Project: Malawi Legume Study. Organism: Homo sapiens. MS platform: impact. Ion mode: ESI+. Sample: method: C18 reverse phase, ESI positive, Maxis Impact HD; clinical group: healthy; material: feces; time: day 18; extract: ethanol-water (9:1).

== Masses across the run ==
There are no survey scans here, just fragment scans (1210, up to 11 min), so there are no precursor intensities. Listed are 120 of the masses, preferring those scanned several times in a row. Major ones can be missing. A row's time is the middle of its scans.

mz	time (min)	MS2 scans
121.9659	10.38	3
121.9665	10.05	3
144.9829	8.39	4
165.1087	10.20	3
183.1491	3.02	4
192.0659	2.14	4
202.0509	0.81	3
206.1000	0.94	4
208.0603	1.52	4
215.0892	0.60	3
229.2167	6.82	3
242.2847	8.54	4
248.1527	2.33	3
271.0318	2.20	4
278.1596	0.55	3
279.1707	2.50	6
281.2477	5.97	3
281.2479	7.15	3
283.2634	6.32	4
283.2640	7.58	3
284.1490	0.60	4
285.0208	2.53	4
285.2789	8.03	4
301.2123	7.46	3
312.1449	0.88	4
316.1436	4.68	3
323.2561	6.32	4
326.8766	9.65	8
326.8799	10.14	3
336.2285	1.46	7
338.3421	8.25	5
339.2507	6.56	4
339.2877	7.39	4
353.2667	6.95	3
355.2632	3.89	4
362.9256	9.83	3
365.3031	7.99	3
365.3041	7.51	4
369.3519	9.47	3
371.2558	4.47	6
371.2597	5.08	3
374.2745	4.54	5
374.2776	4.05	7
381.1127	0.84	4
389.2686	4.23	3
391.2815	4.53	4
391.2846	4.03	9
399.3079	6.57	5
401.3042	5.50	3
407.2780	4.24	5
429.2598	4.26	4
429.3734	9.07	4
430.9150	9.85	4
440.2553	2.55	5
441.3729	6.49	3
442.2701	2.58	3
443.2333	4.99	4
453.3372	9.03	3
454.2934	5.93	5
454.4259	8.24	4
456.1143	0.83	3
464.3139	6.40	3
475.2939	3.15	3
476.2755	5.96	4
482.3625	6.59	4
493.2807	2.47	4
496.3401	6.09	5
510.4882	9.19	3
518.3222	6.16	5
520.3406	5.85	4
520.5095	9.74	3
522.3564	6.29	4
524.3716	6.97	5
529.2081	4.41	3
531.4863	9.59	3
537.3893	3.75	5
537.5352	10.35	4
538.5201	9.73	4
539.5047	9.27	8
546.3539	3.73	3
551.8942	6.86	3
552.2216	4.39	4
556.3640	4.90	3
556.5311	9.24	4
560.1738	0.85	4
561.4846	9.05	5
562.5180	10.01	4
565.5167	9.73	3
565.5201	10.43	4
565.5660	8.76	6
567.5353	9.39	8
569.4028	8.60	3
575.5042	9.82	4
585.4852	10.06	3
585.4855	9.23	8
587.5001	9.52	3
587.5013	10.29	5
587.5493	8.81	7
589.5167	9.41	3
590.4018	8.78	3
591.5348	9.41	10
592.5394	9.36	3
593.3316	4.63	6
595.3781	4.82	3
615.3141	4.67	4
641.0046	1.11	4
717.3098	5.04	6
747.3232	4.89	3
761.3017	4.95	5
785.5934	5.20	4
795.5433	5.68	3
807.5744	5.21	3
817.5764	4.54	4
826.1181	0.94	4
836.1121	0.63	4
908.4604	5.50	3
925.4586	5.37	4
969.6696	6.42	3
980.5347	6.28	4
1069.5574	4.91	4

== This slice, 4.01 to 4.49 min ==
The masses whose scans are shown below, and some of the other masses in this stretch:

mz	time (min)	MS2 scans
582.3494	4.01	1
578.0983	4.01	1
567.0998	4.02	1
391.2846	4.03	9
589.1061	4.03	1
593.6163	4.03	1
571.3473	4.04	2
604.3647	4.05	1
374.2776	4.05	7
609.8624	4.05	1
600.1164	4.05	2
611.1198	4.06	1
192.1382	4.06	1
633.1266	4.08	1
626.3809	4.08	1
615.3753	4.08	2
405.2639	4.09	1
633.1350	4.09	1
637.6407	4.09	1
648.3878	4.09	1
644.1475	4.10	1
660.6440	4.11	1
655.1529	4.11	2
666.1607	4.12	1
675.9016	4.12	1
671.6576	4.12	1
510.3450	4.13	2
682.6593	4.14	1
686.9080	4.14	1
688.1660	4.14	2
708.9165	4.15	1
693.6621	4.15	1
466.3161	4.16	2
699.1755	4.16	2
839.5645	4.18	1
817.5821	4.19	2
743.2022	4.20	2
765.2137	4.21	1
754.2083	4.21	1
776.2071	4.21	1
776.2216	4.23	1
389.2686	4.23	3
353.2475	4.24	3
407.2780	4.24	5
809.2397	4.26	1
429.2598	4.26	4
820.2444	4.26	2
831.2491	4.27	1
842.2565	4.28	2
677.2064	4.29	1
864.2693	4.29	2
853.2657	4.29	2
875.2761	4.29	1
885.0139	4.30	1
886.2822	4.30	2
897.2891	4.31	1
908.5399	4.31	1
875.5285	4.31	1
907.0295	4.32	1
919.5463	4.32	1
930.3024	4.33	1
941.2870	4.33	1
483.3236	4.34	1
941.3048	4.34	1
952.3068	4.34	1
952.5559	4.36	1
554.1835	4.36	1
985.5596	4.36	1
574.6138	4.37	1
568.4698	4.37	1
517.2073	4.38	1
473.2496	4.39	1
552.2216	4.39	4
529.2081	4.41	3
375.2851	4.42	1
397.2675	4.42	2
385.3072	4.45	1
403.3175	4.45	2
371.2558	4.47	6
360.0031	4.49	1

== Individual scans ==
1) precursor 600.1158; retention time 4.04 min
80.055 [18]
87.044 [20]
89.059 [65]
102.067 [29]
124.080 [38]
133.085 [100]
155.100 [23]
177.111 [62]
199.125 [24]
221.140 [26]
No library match. No confident formula. Small ions: 89.059 C4H9O2+, 87.044 C4H7O2+.

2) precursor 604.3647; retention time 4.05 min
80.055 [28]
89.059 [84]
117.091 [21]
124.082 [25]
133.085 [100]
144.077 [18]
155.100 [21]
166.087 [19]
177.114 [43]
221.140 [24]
Tentative composition C30H54NO11+. This scan alone may not settle the call.
Peak formulas, by exact mass: 221.140 C10H21O5+; 177.114 C8H17O4+; 166.087 C9H12NO2+; 133.085 C6H13O3+; 117.091 C6H13O2+; 89.059 C4H9O2+

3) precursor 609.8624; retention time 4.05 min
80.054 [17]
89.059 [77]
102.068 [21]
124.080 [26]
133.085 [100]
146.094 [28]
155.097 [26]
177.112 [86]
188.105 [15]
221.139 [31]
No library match. No confident formula. Small ions: 89.059 C4H9O2+.

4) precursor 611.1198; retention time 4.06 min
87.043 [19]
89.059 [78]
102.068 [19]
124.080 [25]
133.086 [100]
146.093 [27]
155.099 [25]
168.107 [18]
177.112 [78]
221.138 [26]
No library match. Ranked ion formulas (unconfirmed): C29H22F3N4O6S+ 0.12. Small ions: 89.059 C4H9O2+.

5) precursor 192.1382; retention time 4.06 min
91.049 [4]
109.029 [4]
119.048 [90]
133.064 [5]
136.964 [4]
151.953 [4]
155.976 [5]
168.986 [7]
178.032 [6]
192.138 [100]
Composition C12H18NO+; not identified further. This scan alone may not settle the call.
Peak formulas, by exact mass: 192.138 C12H18NO+ (precursor); 133.064 C9H9O+ (C3H9N lost); 119.048 C8H7O+ (C4H11N lost)

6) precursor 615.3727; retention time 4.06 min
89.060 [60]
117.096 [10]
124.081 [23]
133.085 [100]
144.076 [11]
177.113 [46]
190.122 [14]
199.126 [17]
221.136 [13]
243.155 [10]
Likely formula C32H54O11 ([M+H]+, ion C32H55O11+). This scan alone may not settle the call.
Peak formulas, by exact mass: 177.113 C8H17O4+; 133.085 C6H13O3+; 89.060 C4H9O2+

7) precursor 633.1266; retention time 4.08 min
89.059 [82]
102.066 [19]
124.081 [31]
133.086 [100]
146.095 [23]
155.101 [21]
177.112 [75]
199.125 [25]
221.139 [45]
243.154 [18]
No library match. No confident formula. Small ions: 89.059 C4H9O2+.

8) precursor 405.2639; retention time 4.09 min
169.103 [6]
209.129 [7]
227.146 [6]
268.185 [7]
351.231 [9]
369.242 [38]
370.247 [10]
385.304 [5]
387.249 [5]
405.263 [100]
Tentative composition C24H37O5+. This scan alone may not settle the call.
Peak formulas, by exact mass: 405.263 C24H37O5+ (precursor); 369.242 C24H33O3+ (2 H2O lost); 351.231 C24H31O2+ (3 H2O lost)

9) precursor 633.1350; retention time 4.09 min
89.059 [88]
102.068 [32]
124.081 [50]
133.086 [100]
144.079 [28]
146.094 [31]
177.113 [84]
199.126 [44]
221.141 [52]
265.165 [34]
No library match. No confident formula. Small ions: 89.059 C4H9O2+.

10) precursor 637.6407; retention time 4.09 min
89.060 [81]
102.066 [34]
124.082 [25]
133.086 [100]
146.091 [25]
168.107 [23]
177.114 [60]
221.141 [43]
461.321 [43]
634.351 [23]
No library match. No confident formula. Small ions: 146.091 C5H12N3O2+, 89.060 C4H9O2+.

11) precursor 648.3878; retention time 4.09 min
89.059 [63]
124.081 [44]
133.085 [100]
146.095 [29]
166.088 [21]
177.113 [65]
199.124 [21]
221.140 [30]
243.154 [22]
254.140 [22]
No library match. No confident formula. Small ions: 89.059 C4H9O2+.

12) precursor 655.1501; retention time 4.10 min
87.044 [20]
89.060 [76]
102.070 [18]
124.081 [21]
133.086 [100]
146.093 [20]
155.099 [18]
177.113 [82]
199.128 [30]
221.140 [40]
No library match. No confident formula. Small ions: 89.060 C4H9O2+, 87.044 C4H7O2+.

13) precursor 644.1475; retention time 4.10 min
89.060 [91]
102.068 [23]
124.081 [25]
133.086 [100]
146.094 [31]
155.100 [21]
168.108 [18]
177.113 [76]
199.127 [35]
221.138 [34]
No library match. No confident formula. Small ions: 89.060 C4H9O2+.

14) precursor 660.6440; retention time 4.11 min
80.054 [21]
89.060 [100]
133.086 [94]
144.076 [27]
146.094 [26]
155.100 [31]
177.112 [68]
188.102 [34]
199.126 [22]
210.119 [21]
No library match. No confident formula. Small ions: 144.076 C5H10N3O2+, 89.060 C4H9O2+.

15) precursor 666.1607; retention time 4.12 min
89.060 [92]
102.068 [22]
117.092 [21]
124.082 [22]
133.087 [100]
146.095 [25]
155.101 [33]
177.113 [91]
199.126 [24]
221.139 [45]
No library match. No confident formula. Small ions: 117.092 C6H13O2+, 89.060 C4H9O2+.

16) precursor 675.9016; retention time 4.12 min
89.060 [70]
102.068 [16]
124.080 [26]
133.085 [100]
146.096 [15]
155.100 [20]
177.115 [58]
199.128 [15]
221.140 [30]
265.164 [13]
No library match. No confident formula. Small ions: 89.060 C4H9O2+.

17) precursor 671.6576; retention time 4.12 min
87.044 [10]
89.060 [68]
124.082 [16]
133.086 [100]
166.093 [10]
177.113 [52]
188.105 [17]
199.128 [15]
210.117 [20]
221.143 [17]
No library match. No confident formula. Small ions: 89.060 C4H9O2+, 87.044 C4H7O2+.

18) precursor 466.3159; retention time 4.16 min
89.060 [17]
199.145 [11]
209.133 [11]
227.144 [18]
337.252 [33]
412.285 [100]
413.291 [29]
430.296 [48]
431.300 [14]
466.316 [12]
Formula C26H43NO6, ion [M+H]+. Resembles glycocholic acid (CC(CCC(=O)NCC(=O)O)C1CCC2C3C(O)CC4CC(O)CCC4(C)C3CC(O)C12C) but not peak for peak; possibly an isomer.
Peak formulas, by exact mass: 466.316 C26H44NO6+ (precursor); 430.296 C26H40NO4+ (2 H2O lost); 412.285 C26H38NO3+ (3 H2O lost); 337.252 C24H33O+; 227.144 C16H19O+; 209.133 C16H17+

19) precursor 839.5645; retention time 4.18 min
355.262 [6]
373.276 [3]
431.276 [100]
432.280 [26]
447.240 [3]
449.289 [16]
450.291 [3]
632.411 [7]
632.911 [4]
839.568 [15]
Composition C48H80NaO10+; not identified further. Class: Steroids and steroid derivatives.

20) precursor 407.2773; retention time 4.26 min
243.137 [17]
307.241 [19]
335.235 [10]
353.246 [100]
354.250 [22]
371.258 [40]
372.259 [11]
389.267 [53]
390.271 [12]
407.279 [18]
Composition C24H39O5+; not identified further.
Peak formulas, by exact mass: 407.279 C24H39O5+ (precursor); 389.267 C24H37O4+ (H2O lost); 371.258 C24H35O3+ (2 H2O lost); 353.246 C24H33O2+ (3 H2O lost); 335.235 C24H31O+; 307.241 C23H31+

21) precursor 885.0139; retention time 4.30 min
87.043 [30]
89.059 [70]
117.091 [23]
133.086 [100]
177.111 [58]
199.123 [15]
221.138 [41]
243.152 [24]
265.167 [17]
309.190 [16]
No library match. No confident formula. Small ions: 89.059 C4H9O2+.

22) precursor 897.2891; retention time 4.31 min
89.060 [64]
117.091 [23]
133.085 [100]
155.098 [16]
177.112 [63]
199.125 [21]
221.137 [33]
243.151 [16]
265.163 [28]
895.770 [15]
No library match. No confident formula. Small ions: 89.060 C4H9O2+.

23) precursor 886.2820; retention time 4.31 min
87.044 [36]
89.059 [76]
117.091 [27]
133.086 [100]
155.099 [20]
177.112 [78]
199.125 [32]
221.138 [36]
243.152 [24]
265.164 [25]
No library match. No confident formula. Small ions: 89.059 C4H9O2+, 87.044 C4H7O2+.

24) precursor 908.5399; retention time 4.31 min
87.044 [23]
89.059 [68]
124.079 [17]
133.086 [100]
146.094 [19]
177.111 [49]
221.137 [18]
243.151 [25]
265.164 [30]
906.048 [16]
Tentative composition C48H78NO15+. This scan alone may not settle the call.
Peak formulas, by exact mass: 265.164 C12H25O6+; 133.086 C6H13O3+; 89.059 C4H9O2+; 87.044 C4H7O2+

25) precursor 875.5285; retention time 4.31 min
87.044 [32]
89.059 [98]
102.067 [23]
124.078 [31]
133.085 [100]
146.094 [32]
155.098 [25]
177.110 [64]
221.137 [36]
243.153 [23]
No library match. No confident formula. Small ions: 89.059 C4H9O2+, 87.044 C4H7O2+.

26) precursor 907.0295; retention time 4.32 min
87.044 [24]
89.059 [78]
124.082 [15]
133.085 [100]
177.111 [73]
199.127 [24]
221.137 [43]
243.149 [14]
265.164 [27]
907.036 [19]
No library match. No confident formula. Small ions: 89.059 C4H9O2+, 87.044 C4H7O2+.

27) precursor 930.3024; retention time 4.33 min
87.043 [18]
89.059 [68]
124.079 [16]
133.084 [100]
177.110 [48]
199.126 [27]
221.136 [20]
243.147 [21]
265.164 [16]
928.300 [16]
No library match. No confident formula. Small ions: 89.059 C4H9O2+, 87.043 C4H7O2+.

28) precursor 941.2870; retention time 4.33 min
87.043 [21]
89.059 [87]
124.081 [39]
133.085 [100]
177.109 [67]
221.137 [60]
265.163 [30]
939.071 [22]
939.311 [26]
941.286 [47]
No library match. No confident formula. Small ions: 89.059 C4H9O2+, 87.043 C4H7O2+.

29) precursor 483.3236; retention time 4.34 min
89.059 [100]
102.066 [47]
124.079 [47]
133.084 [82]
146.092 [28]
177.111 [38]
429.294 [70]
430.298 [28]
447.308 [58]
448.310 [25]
Tentative composition C29H43N2O4+. This scan alone may not settle the call.

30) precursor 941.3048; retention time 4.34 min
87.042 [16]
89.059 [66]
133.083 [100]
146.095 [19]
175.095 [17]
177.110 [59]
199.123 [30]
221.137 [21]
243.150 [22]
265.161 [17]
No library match. No confident formula. Small ions: 89.059 C4H9O2+.

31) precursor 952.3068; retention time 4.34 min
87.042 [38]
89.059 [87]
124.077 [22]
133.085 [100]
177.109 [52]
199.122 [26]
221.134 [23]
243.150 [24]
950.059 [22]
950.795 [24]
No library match. No confident formula. Small ions: 89.059 C4H9O2+.

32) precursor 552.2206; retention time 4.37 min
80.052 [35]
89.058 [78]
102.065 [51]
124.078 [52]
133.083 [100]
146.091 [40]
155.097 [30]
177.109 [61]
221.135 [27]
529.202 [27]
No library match. No confident formula. Small ions: 146.091 C5H12N3O2+, 102.065 C3H8N3O+.

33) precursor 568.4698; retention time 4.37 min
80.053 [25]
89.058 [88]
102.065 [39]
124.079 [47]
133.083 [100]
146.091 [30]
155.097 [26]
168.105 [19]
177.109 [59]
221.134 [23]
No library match. No confident formula. Small ions: 146.091 C5H12N3O2+, 102.065 C3H8N3O+.

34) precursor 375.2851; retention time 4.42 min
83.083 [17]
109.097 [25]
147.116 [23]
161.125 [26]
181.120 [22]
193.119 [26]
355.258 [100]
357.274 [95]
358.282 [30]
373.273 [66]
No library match. No confident formula. Losses from the precursor: H2O to 357.274.

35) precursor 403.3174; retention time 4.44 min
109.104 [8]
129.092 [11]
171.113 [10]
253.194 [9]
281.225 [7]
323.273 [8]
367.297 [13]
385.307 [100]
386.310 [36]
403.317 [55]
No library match. No confident formula. Losses from the precursor: H2O to 385.307, 2 H2O to 367.297. Small ions: 129.092 C7H13O2+.

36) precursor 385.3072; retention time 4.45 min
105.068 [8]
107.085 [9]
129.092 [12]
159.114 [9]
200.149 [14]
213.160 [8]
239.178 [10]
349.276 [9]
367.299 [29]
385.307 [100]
Tentative composition C26H41O2+. This scan alone may not settle the call.

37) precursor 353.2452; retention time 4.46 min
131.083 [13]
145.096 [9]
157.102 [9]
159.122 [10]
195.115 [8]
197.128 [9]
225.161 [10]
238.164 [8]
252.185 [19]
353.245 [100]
Composition C24H33O2+; not identified further. This scan alone may not settle the call.

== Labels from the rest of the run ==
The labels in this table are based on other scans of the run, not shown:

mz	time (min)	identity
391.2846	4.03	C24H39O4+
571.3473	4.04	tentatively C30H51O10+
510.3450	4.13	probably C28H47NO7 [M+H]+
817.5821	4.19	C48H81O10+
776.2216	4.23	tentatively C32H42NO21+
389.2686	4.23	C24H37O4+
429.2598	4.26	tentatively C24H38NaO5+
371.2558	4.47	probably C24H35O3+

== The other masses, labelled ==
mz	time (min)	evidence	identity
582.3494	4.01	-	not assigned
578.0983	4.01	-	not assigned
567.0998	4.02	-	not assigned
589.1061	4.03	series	probably an ethoxylated polymer, in a series 44.026 Da apart in neutral mass
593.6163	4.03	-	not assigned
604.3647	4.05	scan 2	tentatively C30H54NO11+
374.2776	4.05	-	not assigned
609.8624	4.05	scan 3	not assigned
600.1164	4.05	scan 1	not assigned
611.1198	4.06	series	probably an ethoxylated polymer, in a series 44.026 Da apart in neutral mass
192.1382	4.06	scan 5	probably C12H18NO+
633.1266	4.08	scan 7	not assigned
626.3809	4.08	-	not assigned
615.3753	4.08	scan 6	probably C32H54O11 [M+H]+
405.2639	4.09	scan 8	tentatively C24H37O5+
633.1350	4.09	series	probably an ethoxylated polymer, in a series 44.026 Da apart in neutral mass
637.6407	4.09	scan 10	not assigned
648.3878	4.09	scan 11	not assigned
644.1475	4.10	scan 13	not assigned
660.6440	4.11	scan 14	not assigned
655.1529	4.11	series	probably an ethoxylated polymer, in a series 44.026 Da apart in neutral mass
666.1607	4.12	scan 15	not assigned
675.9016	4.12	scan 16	not assigned
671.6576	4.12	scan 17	not assigned
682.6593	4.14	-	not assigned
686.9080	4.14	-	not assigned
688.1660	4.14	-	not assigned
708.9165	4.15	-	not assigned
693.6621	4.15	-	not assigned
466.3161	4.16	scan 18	tentatively glycocholic acid or an isomer, C26H43NO6 [M+H]+
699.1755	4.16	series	probably an ethoxylated polymer, in a series 44.026 Da apart in neutral mass
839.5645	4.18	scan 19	C48H80NaO10+
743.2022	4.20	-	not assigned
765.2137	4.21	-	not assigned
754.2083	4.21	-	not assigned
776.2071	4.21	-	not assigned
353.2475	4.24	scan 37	probably C24H33O2+
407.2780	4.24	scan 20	C24H39O5+
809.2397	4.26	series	probably an ethoxylated polymer, in a series 44.026 Da apart in neutral mass
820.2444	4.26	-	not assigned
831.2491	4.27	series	probably an ethoxylated polymer, in a series 44.026 Da apart in neutral mass
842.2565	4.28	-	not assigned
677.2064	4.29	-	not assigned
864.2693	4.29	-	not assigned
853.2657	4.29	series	probably an ethoxylated polymer, in a series 44.026 Da apart in neutral mass
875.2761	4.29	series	probably an ethoxylated polymer, in a series 44.026 Da apart in neutral mass
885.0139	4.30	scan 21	not assigned
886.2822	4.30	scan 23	not assigned
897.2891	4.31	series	probably an ethoxylated polymer, in a series 44.026 Da apart in neutral mass
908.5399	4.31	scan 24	tentatively C48H78NO15+
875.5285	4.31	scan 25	not assigned
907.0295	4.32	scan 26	not assigned
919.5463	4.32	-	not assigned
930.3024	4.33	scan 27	not assigned
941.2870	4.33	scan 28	not assigned
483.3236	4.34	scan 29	tentatively C29H43N2O4+
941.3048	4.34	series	probably an ethoxylated polymer, in a series 44.026 Da apart in neutral mass
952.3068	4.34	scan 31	not assigned
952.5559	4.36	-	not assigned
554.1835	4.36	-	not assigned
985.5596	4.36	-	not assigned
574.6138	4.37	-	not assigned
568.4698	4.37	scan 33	not assigned
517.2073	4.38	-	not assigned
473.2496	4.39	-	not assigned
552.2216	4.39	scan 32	not assigned
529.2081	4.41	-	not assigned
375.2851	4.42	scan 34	not assigned
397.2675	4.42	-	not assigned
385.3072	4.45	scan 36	tentatively C26H41O2+
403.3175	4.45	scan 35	not assigned
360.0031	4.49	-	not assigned